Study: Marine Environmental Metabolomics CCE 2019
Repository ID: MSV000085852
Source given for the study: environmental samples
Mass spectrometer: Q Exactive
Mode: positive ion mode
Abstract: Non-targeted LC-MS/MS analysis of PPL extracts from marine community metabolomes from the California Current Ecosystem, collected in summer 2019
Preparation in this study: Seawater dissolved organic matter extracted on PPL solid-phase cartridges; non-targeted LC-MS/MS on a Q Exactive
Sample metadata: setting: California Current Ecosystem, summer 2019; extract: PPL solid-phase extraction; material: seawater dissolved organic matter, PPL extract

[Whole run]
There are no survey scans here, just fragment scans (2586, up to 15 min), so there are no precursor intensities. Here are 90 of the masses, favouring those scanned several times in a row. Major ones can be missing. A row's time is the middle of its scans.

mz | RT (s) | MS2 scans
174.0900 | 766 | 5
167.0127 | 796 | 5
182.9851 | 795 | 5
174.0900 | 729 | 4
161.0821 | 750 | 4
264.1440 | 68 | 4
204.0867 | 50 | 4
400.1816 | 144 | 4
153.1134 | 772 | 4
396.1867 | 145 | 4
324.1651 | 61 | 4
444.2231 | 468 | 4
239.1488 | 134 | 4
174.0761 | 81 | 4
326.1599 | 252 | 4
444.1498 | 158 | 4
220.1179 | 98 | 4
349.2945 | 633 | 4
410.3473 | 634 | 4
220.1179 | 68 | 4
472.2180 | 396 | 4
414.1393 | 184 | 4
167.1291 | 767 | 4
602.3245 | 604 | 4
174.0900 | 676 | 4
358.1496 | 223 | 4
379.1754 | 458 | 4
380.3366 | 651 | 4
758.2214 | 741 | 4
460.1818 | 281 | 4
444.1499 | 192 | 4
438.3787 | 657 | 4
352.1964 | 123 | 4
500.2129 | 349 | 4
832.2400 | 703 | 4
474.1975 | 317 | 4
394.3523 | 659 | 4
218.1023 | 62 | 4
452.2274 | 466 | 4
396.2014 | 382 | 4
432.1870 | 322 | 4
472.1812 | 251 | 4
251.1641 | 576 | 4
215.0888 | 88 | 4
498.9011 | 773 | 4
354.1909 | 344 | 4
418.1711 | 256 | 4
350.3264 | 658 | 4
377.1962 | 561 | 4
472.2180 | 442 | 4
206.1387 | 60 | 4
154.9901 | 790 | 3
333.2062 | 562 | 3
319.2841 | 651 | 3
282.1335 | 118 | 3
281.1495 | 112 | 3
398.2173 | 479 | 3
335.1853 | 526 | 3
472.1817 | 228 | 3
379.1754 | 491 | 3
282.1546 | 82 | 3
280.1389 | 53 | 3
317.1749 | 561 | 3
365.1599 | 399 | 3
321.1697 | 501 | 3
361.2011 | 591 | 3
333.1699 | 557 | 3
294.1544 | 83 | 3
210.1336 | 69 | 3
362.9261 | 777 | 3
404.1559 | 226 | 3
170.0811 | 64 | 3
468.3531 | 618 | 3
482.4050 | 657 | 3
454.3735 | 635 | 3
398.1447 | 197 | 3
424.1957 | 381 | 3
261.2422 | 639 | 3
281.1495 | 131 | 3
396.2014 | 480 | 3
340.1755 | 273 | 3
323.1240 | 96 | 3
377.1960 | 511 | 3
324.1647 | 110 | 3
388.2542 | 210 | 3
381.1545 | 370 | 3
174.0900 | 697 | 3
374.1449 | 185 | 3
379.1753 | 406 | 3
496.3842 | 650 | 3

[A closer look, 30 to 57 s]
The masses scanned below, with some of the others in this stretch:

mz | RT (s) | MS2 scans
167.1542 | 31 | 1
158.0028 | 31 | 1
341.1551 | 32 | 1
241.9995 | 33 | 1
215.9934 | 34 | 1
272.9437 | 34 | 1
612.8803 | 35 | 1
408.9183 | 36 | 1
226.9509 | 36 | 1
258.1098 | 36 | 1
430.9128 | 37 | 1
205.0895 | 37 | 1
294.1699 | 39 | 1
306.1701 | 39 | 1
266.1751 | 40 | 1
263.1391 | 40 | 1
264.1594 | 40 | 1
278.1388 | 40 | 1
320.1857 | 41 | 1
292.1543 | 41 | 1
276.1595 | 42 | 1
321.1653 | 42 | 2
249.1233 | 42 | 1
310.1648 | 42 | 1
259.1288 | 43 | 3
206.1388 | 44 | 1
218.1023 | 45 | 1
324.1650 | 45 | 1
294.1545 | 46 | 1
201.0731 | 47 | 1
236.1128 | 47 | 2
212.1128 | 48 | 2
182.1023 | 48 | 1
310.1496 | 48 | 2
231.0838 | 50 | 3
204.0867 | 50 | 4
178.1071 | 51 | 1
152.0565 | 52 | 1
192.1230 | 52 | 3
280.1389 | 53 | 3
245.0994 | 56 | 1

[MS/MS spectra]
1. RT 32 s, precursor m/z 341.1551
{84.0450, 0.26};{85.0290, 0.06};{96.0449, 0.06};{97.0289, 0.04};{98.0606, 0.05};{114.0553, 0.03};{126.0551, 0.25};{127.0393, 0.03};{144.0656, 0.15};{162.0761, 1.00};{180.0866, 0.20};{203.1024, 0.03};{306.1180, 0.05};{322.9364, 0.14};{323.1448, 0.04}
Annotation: Likely formula C12H24N2O9 ([M+H]+, ion C12H25N2O9+).
Peak formulas, by exact mass: m/z 180.0866 C6H14NO5+; m/z 162.0761 C6H12NO4+; m/z 144.0656 C6H10NO3+; m/z 126.0551 C6H8NO2+; m/z 98.0606 C5H8NO+; m/z 96.0449 C5H6NO+; m/z 85.0290 C4H5O2+; m/z 84.0450 C4H6NO+

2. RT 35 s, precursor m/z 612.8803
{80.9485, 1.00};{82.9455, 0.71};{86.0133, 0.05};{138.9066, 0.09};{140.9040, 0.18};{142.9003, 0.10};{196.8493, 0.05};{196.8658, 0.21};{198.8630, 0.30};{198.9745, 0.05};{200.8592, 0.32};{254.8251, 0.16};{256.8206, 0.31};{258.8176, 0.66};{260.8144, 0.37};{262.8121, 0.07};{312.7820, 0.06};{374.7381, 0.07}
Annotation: Reads as inorganic or metal-containing ion.

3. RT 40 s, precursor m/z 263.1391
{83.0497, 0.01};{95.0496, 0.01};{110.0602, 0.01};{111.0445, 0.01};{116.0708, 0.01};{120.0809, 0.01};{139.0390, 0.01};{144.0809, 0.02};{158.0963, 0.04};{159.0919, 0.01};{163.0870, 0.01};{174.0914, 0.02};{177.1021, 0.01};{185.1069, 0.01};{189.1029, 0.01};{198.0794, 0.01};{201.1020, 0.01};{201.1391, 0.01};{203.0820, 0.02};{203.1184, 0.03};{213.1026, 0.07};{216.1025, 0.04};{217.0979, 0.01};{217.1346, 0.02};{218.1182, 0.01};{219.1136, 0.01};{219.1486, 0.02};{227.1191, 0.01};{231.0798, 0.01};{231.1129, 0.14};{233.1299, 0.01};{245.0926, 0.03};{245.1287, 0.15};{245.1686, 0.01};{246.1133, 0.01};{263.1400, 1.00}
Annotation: Likely formula C14H18N2O3 ([M+H]+, ion C14H19N2O3+).
Peak formulas, by exact mass: m/z 263.1400 precursor; m/z 246.1133 C14H16NO3+ loss of NH3; m/z 245.1287 C14H17N2O2+ loss of H2O; m/z 233.1299 C13H17N2O2+ loss of CH2O; m/z 231.1129 C13H15N2O2+ loss of CH4O; m/z 227.1191 C14H15N2O+ loss of 2 H2O; m/z 219.1136 C12H15N2O2+ loss of C2H4O; m/z 218.1182 C13H16NO2+ loss of CH3NO; m/z 217.1346 C13H17N2O+ loss of CH2O2; m/z 217.0979 C12H13N2O2+ loss of C2H6O; m/z 216.1025 C13H14NO2+ loss of CH5NO; m/z 213.1026 C13H13N2O+; m/z 203.1184 C12H15N2O+ loss of C2H4O2; m/z 203.0820 C11H11N2O2+ loss of C3H8O; m/z 201.1391 C13H17N2+ loss of CH2O3; m/z 201.1020 C12H13N2O+ loss of C2H6O2; m/z 189.1029 C11H13N2O+ loss of C3H6O2; m/z 185.1069 C12H13N2+ loss of C2H6O3; m/z 177.1021 C10H13N2O+ loss of C4H6O2; m/z 174.0914 C11H12NO+ loss of C3H7NO2; m/z 163.0870 C9H11N2O+; m/z 159.0919 C10H11N2+; m/z 158.0963 C11H12N+; m/z 144.0809 C10H10N+; m/z 139.0390 C7H7O3+; m/z 120.0809 C8H10N+; m/z 116.0708 C5H10NO2+; m/z 111.0445 C6H7O2+; m/z 110.0602 C6H8NO+; m/z 95.0496 C6H7O+; m/z 83.0497 C5H7O+

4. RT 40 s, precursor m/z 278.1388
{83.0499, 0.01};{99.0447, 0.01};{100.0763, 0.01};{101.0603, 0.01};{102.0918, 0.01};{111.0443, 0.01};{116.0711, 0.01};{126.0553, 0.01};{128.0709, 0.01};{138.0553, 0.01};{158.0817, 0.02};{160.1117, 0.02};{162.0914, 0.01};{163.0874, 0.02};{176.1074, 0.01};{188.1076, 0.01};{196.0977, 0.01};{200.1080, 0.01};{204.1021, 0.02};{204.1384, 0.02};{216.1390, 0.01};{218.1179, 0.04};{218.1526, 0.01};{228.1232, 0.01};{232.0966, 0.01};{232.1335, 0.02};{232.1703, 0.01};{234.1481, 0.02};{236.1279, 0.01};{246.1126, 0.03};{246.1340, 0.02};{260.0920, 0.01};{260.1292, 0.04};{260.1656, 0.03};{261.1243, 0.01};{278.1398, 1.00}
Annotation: Ion formula C15H20NO4+; adduct and structure open.
Peak formulas, by exact mass: m/z 278.1398 precursor; m/z 260.1292 C15H18NO3+ loss of H2O; m/z 246.1126 C14H16NO3+ loss of CH4O; m/z 236.1279 C13H18NO3+ loss of C2H2O; m/z 232.1335 C14H18NO2+ loss of CH2O2; m/z 232.0966 C13H14NO3+ loss of C2H6O; m/z 228.1232 C11H18NO4+ loss of C4H2; m/z 218.1179 C13H16NO2+ loss of C2H4O2; m/z 216.1390 C14H18NO+ loss of CH2O3; m/z 204.1384 C13H18NO+ loss of C2H2O3; m/z 204.1021 C12H14NO2+ loss of C3H6O2; m/z 200.1080 C13H14NO+ loss of C2H6O3; m/z 196.0977 C10H14NO3+ loss of C5H6O; m/z 188.1076 C12H14NO+ loss of C3H6O3; m/z 176.1074 C11H14NO+; m/z 162.0914 C10H12NO+; m/z 160.1117 C11H14N+; m/z 158.0817 C7H12NO3+; m/z 138.0553 C7H8NO2+; m/z 128.0709 C6H10NO2+; m/z 126.0553 C6H8NO2+; m/z 116.0711 C5H10NO2+; m/z 111.0443 C6H7O2+; m/z 102.0918 C5H12NO+; m/z 101.0603 C5H9O2+; m/z 100.0763 C5H10NO+; m/z 99.0447 C5H7O2+; m/z 83.0499 C5H7O+

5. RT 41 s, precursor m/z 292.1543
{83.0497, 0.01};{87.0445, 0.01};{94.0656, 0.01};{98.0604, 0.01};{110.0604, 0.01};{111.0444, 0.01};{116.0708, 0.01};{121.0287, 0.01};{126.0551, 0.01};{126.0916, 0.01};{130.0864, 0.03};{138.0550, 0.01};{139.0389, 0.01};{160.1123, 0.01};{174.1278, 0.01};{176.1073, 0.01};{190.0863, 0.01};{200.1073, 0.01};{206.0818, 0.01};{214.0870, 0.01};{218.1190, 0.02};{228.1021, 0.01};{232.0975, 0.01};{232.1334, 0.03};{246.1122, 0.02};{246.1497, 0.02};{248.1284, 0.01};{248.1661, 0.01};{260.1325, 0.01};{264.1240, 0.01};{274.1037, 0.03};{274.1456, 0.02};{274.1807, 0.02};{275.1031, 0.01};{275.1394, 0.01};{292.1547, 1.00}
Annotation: Ion formula C16H22NO4+; adduct and structure open.
Peak formulas, by exact mass: m/z 292.1547 precursor; m/z 264.1240 C14H18NO4+ loss of C2H4; m/z 248.1661 C15H22NO2+ loss of CO2; m/z 248.1284 C14H18NO3+ loss of C2H4O; m/z 246.1497 C15H20NO2+ loss of CH2O2; m/z 246.1122 C14H16NO3+ loss of C2H6O; m/z 232.1334 C14H18NO2+ loss of C2H4O2; m/z 232.0975 C13H14NO3+ loss of C3H8O; m/z 228.1021 C14H14NO2+; m/z 218.1190 C13H16NO2+ loss of C3H6O2; m/z 214.0870 C13H12NO2+; m/z 206.0818 C11H12NO3+ loss of C5H10O; m/z 200.1073 C13H14NO+ loss of C3H8O3; m/z 190.0863 C11H12NO2+; m/z 176.1073 C11H14NO+; m/z 174.1278 C12H16N+; m/z 160.1123 C11H14N+; m/z 139.0389 C7H7O3+; m/z 138.0550 C7H8NO2+; m/z 130.0864 C6H12NO2+; m/z 126.0916 C7H12NO+; m/z 126.0551 C6H8NO2+; m/z 121.0287 C7H5O2+; m/z 116.0708 C5H10NO2+; m/z 111.0444 C6H7O2+; m/z 110.0604 C6H8NO+; m/z 98.0604 C5H8NO+; m/z 94.0656 C6H8N+; m/z 87.0445 C4H7O2+; m/z 83.0497 C5H7O+

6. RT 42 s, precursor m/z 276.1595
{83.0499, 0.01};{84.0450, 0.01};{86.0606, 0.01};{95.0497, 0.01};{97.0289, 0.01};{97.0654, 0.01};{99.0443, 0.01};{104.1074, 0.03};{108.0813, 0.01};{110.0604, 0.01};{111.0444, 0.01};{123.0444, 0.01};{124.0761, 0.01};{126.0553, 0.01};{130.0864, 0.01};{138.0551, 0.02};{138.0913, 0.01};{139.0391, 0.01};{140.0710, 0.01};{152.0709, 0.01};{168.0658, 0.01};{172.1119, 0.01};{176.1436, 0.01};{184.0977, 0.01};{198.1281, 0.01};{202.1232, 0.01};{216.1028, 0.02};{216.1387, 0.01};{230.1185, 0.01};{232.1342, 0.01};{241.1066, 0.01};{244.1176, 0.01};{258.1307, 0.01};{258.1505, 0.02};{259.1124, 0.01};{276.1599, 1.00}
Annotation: Ion formula C16H22NO3+; adduct and structure open.
Peak formulas, by exact mass: m/z 276.1599 precursor; m/z 258.1505 C16H20NO2+ loss of H2O; m/z 232.1342 C14H18NO2+ loss of C2H4O; m/z 230.1185 C14H16NO2+ loss of C2H6O; m/z 216.1387 C14H18NO+ loss of C2H4O2; m/z 216.1028 C13H14NO2+ loss of C3H8O; m/z 202.1232 C13H16NO+ loss of C3H6O2; m/z 198.1281 C14H16N+ loss of C2H6O3; m/z 184.0977 C9H14NO3+ loss of C7H8; m/z 176.1436 C12H18N+; m/z 172.1119 C12H14N+; m/z 168.0658 C8H10NO3+; m/z 152.0709 C8H10NO2+; m/z 140.0710 C7H10NO2+; m/z 139.0391 C7H7O3+; m/z 138.0913 C8H12NO+; m/z 138.0551 C7H8NO2+; m/z 130.0864 C6H12NO2+; m/z 126.0553 C6H8NO2+; m/z 124.0761 C7H10NO+; m/z 123.0444 C7H7O2+; m/z 111.0444 C6H7O2+; m/z 110.0604 C6H8NO+; m/z 108.0813 C7H10N+; m/z 104.1074 C5H14NO+; m/z 99.0443 C5H7O2+; m/z 97.0654 C6H9O+; m/z 97.0289 C5H5O2+; m/z 95.0497 C6H7O+; m/z 86.0606 C4H8NO+; m/z 84.0450 C4H6NO+; m/z 83.0499 C5H7O+

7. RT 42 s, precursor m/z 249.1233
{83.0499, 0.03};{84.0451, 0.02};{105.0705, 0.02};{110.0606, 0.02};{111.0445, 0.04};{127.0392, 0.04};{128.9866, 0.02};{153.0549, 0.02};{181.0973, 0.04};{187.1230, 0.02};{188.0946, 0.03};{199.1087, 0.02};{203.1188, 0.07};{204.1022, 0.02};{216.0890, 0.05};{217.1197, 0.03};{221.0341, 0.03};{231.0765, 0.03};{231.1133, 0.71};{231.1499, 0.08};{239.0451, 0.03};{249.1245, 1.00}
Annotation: Ion formula C13H17N2O3+; adduct and structure open.
Peak formulas, by exact mass: m/z 249.1245 precursor; m/z 231.1133 C13H15N2O2+ loss of H2O; m/z 203.1188 C12H15N2O+ loss of CH2O2; m/z 181.0973 C9H13N2O2+ loss of C4H4O; m/z 127.0392 C6H7O3+; m/z 111.0445 C6H7O2+; m/z 83.0499 C5H7O+

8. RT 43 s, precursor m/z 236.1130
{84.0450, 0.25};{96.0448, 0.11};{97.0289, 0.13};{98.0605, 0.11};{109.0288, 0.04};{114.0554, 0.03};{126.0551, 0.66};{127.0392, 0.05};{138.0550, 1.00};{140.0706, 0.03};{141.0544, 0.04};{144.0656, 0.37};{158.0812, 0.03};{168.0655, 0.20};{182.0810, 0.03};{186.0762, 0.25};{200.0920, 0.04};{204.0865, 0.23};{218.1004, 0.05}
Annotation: Likely Methyl 2-acetamido-2-deoxy-glucopyranoside, COC1OC(CO)C(O)C(O)C1NC(C)=O or a close isomer (C9H17NO6, [M+H]+). Likely class: Organooxygen compounds.
Peak formulas, by exact mass: m/z 204.0865 C8H14NO5+ loss of CH4O; m/z 186.0762 C8H12NO4+; m/z 168.0655 C8H10NO3+; m/z 144.0656 C6H10NO3+ loss of C3H8O3; m/z 141.0544 C7H9O3+; m/z 138.0550 C7H8NO2+; m/z 127.0392 C6H7O3+; m/z 126.0551 C6H8NO2+; m/z 109.0288 C6H5O2+; m/z 98.0605 C5H8NO+; m/z 97.0289 C5H5O2+; m/z 96.0448 C5H6NO+; m/z 84.0450 C4H6NO+

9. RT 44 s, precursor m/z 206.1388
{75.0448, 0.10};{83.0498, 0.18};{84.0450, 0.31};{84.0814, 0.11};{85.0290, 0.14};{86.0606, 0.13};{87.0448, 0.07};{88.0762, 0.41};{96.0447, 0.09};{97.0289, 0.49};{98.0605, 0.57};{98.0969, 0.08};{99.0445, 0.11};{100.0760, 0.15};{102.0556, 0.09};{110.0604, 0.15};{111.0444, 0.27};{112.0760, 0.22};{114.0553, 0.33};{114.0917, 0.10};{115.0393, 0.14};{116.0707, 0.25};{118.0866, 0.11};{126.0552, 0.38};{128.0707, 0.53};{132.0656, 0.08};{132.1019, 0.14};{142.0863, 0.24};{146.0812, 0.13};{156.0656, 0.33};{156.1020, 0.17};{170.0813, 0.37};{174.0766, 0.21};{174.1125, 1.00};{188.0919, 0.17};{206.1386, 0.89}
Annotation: Tentatively 4-(dimethylamino)-2-methoxy-6-methyloxane-3,5-diol, COC1OC(C)C(O)C(N(C)C)C1O or a related isomer (C9H19NO4, [M+H]+).
Peak formulas, by exact mass: m/z 206.1386 precursor; m/z 174.1125 C8H16NO3+ loss of CH4O; m/z 156.1020 C8H14NO2+; m/z 146.0812 C6H12NO3+ loss of C3H8O; m/z 142.0863 C7H12NO2+; m/z 132.1019 C6H14NO2+ loss of C3H6O2; m/z 132.0656 C5H10NO3+ loss of C4H10O; m/z 128.0707 C6H10NO2+; m/z 126.0552 C6H8NO2+; m/z 118.0866 C5H12NO2+ loss of C4H8O2; m/z 116.0707 C5H10NO2+ loss of C4H10O2; m/z 114.0917 C6H12NO+ loss of C3H8O3; m/z 112.0760 C6H10NO+; m/z 111.0444 C6H7O2+; m/z 110.0604 C6H8NO+; m/z 102.0556 C4H8NO2+; m/z 100.0760 C5H10NO+; m/z 99.0445 C5H7O2+; m/z 98.0969 C6H12N+; m/z 98.0605 C5H8NO+; m/z 97.0289 C5H5O2+; m/z 96.0447 C5H6NO+; m/z 88.0762 C4H10NO+; m/z 87.0448 C4H7O2+; m/z 86.0606 C4H8NO+; m/z 85.0290 C4H5O2+; m/z 84.0814 C5H10N+; m/z 84.0450 C4H6NO+; m/z 83.0498 C5H7O+; m/z 75.0448 C3H7O2+
Structure candidates for C9H19NO4 [M+H]+, most likely first: 18% 4-(dimethylamino)-2-methoxy-6-methyloxane-3,5-diol, COC1OC(C)C(O)C(N(C)C)C1O; 82% something else

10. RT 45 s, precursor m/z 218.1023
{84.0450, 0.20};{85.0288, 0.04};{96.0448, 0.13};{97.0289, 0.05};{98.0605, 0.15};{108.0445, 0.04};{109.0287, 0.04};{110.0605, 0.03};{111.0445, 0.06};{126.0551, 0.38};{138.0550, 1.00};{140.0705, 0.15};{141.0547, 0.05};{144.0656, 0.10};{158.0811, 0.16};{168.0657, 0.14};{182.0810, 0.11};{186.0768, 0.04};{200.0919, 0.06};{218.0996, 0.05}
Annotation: Appears at about the same time as scan 8, and the two masses fit one molecule, C9H17NO6, as [M+H]+ there and [M+H-H2O]+ here. The ion is then C9H16NO5+.
Peak formulas, by exact mass: m/z 200.0919 C9H14NO4+ loss of H2O; m/z 182.0810 C9H12NO3+ loss of 2 H2O; m/z 168.0657 C8H10NO3+; m/z 158.0811 C7H12NO3+ loss of C2H4O2; m/z 144.0656 C6H10NO3+ loss of C3H6O2; m/z 141.0547 C7H9O3+ loss of C2H7NO2; m/z 140.0705 C7H10NO2+ loss of C2H6O3; m/z 138.0550 C7H8NO2+; m/z 126.0551 C6H8NO2+ loss of C3H8O3; m/z 111.0445 C6H7O2+; m/z 108.0445 C6H6NO+; m/z 98.0605 C5H8NO+; m/z 97.0289 C5H5O2+; m/z 96.0448 C5H6NO+; m/z 85.0288 C4H5O2+; m/z 84.0450 C4H6NO+

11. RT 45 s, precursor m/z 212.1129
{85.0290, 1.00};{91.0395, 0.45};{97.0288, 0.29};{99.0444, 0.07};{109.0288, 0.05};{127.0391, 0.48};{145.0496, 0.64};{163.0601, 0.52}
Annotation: Tentatively Methyl beta-galactoside, COC1OC(CO)C(O)C(O)C1O or a related isomer (C7H14O6, [M+NH4]+). Likely class: Organooxygen compounds.
Peak formulas, by exact mass: m/z 163.0601 C6H11O5+; m/z 145.0496 C6H9O4+; m/z 127.0391 C6H7O3+; m/z 109.0288 C6H5O2+; m/z 99.0444 C5H7O2+; m/z 97.0288 C5H5O2+; m/z 91.0395 C3H7O3+; m/z 85.0290 C4H5O2+

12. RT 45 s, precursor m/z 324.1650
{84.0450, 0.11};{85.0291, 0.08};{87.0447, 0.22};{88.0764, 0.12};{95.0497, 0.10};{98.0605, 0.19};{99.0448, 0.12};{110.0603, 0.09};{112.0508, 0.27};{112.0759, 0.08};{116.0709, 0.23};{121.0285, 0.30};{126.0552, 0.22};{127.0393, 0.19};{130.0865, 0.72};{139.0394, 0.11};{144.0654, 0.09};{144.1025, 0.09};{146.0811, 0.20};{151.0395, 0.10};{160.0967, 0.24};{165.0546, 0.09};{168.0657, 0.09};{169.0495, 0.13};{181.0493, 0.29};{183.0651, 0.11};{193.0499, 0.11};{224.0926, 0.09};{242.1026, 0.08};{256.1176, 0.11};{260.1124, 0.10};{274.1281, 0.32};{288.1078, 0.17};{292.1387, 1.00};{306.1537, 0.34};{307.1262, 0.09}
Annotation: Likely formula C13H25NO8 ([M+H]+, ion C13H26NO8+).
Peak formulas, by exact mass: m/z 242.1026 C11H16NO5+; m/z 224.0926 C11H14NO4+; m/z 193.0499 C10H9O4+; m/z 169.0495 C8H9O4+; m/z 168.0657 C8H10NO3+; m/z 165.0546 C9H9O3+; m/z 160.0967 C7H14NO3+; m/z 151.0395 C8H7O3+; m/z 146.0811 C6H12NO3+; m/z 144.1025 C7H14NO2+; m/z 144.0654 C6H10NO3+; m/z 139.0394 C7H7O3+; m/z 130.0865 C6H12NO2+; m/z 127.0393 C6H7O3+; m/z 126.0552 C6H8NO2+; m/z 121.0285 C7H5O2+; m/z 116.0709 C5H10NO2+; m/z 112.0759 C6H10NO+; m/z 110.0603 C6H8NO+; m/z 99.0448 C5H7O2+; m/z 98.0605 C5H8NO+; m/z 95.0497 C6H7O+; m/z 88.0764 C4H10NO+; m/z 87.0447 C4H7O2+; m/z 85.0291 C4H5O2+; m/z 84.0450 C4H6NO+

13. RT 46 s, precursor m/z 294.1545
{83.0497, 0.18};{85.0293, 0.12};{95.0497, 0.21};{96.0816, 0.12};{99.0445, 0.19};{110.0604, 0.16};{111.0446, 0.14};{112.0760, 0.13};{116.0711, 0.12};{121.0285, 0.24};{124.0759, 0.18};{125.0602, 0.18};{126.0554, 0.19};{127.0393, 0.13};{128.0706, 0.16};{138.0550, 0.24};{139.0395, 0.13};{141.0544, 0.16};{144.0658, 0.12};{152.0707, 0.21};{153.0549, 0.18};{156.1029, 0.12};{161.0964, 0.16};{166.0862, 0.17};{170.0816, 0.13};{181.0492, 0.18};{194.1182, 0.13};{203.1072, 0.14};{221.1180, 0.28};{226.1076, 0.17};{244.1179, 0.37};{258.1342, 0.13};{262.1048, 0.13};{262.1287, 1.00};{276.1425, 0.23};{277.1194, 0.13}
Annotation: Likely formula C12H23NO7 ([M+H]+, ion C12H24NO7+).
Peak formulas, by exact mass: m/z 262.1287 C11H20NO6+ loss of CH4O; m/z 258.1342 C12H20NO5+ loss of 2 H2O; m/z 244.1179 C11H18NO5+; m/z 226.1076 C11H16NO4+; m/z 194.1182 C11H16NO2+; m/z 181.0492 C9H9O4+; m/z 166.0862 C9H12NO2+; m/z 161.0964 C11H13O+; m/z 156.1029 C8H14NO2+; m/z 153.0549 C8H9O3+; m/z 152.0707 C8H10NO2+; m/z 144.0658 C6H10NO3+; m/z 141.0544 C7H9O3+; m/z 139.0395 C7H7O3+; m/z 138.0550 C7H8NO2+; m/z 128.0706 C6H10NO2+; m/z 127.0393 C6H7O3+; m/z 126.0554 C6H8NO2+; m/z 125.0602 C7H9O2+; m/z 124.0759 C7H10NO+; m/z 121.0285 C7H5O2+; m/z 116.0711 C5H10NO2+; m/z 112.0760 C6H10NO+; m/z 111.0446 C6H7O2+; m/z 110.0604 C6H8NO+; m/z 99.0445 C5H7O2+; m/z 96.0816 C6H10N+; m/z 95.0497 C6H7O+; m/z 85.0293 C4H5O2+; m/z 83.0497 C5H7O+

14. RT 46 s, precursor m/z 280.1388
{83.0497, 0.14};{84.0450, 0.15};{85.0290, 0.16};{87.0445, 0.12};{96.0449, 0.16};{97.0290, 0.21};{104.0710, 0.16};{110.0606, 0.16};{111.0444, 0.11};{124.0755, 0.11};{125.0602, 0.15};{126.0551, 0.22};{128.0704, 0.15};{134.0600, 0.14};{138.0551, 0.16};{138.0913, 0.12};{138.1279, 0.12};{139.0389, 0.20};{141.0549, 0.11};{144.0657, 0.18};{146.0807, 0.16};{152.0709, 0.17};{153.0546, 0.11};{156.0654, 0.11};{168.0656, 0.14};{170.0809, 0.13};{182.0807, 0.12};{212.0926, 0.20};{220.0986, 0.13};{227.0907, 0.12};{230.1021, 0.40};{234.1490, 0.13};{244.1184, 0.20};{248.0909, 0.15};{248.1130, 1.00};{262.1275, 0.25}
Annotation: Likely formula C11H21NO7 ([M+H]+, ion C11H22NO7+).
Peak formulas, by exact mass: m/z 248.1130 C10H18NO6+ loss of CH4O; m/z 244.1184 C11H18NO5+ loss of 2 H2O; m/z 230.1021 C10H16NO5+; m/z 212.0926 C10H14NO4+; m/z 182.0807 C9H12NO3+; m/z 170.0809 C8H12NO3+; m/z 168.0656 C8H10NO3+; m/z 153.0546 C8H9O3+; m/z 152.0709 C8H10NO2+; m/z 146.0807 C6H12NO3+; m/z 144.0657 C6H10NO3+; m/z 141.0549 C7H9O3+; m/z 139.0389 C7H7O3+; m/z 138.1279 C9H16N+; m/z 138.0913 C8H12NO+; m/z 138.0551 C7H8NO2+; m/z 134.0600 C8H8NO+; m/z 128.0704 C6H10NO2+; m/z 126.0551 C6H8NO2+; m/z 125.0602 C7H9O2+; m/z 124.0755 C7H10NO+; m/z 111.0444 C6H7O2+; m/z 110.0606 C6H8NO+; m/z 104.0710 C4H10NO2+; m/z 97.0290 C5H5O2+; m/z 96.0449 C5H6NO+; m/z 87.0445 C4H7O2+; m/z 85.0290 C4H5O2+; m/z 84.0450 C4H6NO+; m/z 83.0497 C5H7O+

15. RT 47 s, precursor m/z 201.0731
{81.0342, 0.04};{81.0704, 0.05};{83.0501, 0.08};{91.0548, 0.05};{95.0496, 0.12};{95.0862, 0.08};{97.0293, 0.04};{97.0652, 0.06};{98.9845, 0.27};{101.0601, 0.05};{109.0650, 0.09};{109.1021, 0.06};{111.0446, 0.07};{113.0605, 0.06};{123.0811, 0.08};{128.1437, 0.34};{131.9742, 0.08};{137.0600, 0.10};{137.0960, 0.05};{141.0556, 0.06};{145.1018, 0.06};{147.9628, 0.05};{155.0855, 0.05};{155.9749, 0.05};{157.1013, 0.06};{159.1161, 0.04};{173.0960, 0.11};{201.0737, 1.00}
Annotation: Ion formula probably C7H14NaO5+. This scan alone may not settle the call.

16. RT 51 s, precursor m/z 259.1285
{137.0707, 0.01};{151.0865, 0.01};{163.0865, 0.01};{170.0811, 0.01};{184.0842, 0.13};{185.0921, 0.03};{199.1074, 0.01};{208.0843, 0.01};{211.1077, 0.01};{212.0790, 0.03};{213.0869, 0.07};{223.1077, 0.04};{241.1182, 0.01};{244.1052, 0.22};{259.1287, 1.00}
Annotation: Likely formula C11H18N2O5 ([M+H]+, ion C11H19N2O5+).
Peak formulas, by exact mass: m/z 259.1287 precursor; m/z 244.1052 C10H16N2O5+•; m/z 241.1182 C11H17N2O4+ loss of H2O; m/z 223.1077 C11H15N2O3+ loss of 2 H2O; m/z 213.0869 C9H13N2O4+ loss of C2H6O; m/z 212.0790 C9H12N2O4+•; m/z 211.1077 C10H15N2O3+ loss of CH4O2; m/z 199.1074 C9H15N2O3+ loss of C2H4O2; m/z 185.0921 C8H13N2O3+ loss of C3H6O2; m/z 184.0842 C8H12N2O3+•; m/z 170.0811 C8H12NO3+ loss of C3H7NO2; m/z 163.0865 C9H11N2O+; m/z 151.0865 C8H11N2O+
Structure candidates for C11H18N2O5 [M+H]+, most likely first: 29% aplysiapalythine C, CN=C1CC(O)(CO)CC(NCC(=O)O)=C1OC; 6% COC1=C(NC=C(O)CO)CC(O)(CO)CC1=N (in silico); 65% something else

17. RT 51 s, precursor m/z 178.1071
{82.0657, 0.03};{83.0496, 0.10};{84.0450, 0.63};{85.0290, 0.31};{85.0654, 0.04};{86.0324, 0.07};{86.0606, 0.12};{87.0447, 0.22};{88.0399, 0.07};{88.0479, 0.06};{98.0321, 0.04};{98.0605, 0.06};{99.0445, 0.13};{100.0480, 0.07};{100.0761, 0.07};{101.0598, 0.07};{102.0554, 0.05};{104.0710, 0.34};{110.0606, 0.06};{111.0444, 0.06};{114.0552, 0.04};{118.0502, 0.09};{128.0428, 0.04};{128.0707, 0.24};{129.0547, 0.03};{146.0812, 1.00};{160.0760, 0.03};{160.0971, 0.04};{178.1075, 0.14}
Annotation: Likely formula C7H15NO4 ([M+H]+, ion C7H16NO4+).
Peak formulas, by exact mass: m/z 178.1075 precursor; m/z 160.0971 C7H14NO3+ loss of H2O; m/z 146.0812 C6H12NO3+ loss of CH4O; m/z 128.0707 C6H10NO2+; m/z 118.0502 C4H8NO3+ loss of C3H8O; m/z 114.0552 C5H8NO2+; m/z 111.0444 C6H7O2+; m/z 110.0606 C6H8NO+; m/z 104.0710 C4H10NO2+ loss of C3H6O2; m/z 102.0554 C4H8NO2+ loss of C3H8O2; m/z 101.0598 C5H9O2+ loss of C2H7NO2; m/z 100.0761 C5H10NO+ loss of C2H6O3; m/z 99.0445 C5H7O2+; m/z 98.0605 C5H8NO+; m/z 88.0399 C3H6NO2+ loss of C4H10O2; m/z 87.0447 C4H7O2+ loss of C3H9NO2; m/z 86.0606 C4H8NO+ loss of C3H8O3; m/z 85.0654 C5H9O+ loss of C2H7NO3; m/z 85.0290 C4H5O2+; m/z 84.0450 C4H6NO+; m/z 83.0496 C5H7O+

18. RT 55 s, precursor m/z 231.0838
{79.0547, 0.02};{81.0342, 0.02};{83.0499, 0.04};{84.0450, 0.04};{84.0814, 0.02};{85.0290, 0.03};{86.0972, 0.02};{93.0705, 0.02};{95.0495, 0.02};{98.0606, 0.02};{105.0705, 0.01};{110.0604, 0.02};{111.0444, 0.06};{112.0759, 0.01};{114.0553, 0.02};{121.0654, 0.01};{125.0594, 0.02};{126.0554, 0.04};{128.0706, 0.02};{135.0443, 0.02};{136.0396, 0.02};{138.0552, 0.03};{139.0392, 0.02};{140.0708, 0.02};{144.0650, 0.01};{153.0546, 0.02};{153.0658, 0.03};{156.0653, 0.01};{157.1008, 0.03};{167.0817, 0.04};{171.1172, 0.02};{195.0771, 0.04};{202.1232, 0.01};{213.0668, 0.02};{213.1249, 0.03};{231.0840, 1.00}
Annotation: Candidate ion formulas, none certain: C6H11N6O4+, score 0.09. Fragments with one fitting formula: 171.1172 C13H15+, 167.0817 C8H11N2O2+, 153.0658 C7H9N2O2+, 140.0708 C7H10NO2+, 138.0552 C7H8NO2+, 128.0706 C6H10NO2+, 126.0554 C6H8NO2+, 121.0654 C8H9O+, 114.0553 C5H8NO2+, 112.0759 C6H10NO+, 110.0604 C6H8NO+, 105.0705 C8H9+, 98.0606 C5H8NO+, 95.0495 C6H7O+, 93.0705 C7H9+, 84.0814 C5H10N+, 81.0342 C5H5O+, 79.0547 C6H7+. Commonly read as 84.0814 (lysine or pipecolate immonium), though other structures fit.

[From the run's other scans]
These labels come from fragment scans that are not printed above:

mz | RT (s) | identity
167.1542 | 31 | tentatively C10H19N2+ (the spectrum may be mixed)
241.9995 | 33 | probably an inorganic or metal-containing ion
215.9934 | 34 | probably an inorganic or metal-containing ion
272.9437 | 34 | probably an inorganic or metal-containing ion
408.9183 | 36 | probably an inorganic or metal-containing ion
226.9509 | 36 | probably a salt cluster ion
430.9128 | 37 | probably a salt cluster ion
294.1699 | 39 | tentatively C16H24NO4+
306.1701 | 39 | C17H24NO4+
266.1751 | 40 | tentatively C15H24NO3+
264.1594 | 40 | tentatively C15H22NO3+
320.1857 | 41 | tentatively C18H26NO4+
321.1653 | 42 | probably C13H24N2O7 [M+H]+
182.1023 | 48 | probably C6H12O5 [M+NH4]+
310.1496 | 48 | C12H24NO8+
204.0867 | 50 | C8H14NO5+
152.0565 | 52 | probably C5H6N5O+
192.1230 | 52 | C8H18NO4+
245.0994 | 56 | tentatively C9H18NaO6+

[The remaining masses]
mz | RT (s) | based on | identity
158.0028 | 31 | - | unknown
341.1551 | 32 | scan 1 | probably C12H24N2O9 [M+H]+
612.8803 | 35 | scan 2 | probably an inorganic or metal-containing ion
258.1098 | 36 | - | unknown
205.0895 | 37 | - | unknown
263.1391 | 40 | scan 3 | probably C14H18N2O3 [M+H]+
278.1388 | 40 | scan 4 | C15H20NO4+
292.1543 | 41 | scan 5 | C16H22NO4+
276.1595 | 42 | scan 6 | C16H22NO3+
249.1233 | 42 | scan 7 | C13H17N2O3+
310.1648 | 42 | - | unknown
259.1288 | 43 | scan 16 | probably C11H18N2O5 [M+H]+
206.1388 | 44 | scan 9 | tentatively 4-(dimethylamino)-2-methoxy-6-methyloxane-3,5-diol or an isomer, C9H19NO4 [M+H]+
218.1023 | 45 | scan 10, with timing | probably [M+H-H2O]+ of the molecule that gives 236.1128 (likely Methyl 2-acetamido-2-deoxy-glucopyranoside or an isomer)
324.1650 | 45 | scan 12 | probably C13H25NO8 [M+H]+
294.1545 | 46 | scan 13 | probably C12H23NO7 [M+H]+
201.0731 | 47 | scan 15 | tentatively C7H14NaO5+
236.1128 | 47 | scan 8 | likely Methyl 2-acetamido-2-deoxy-glucopyranoside or an isomer, C9H17NO6 [M+H]+
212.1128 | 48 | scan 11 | tentatively Methyl beta-galactoside or an isomer, C7H14O6 [M+NH4]+
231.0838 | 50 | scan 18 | unknown
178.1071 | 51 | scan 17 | probably C7H15NO4 [M+H]+
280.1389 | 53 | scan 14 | probably C11H21NO7 [M+H]+

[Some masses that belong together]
- At 47 s, 2 masses probably come from one molecule, likely Methyl 2-acetamido-2-deoxy-glucopyranoside or an isomer (C9H17NO6): 236.1128 [M+H]+ and 218.1023 [M+H-H2O]+.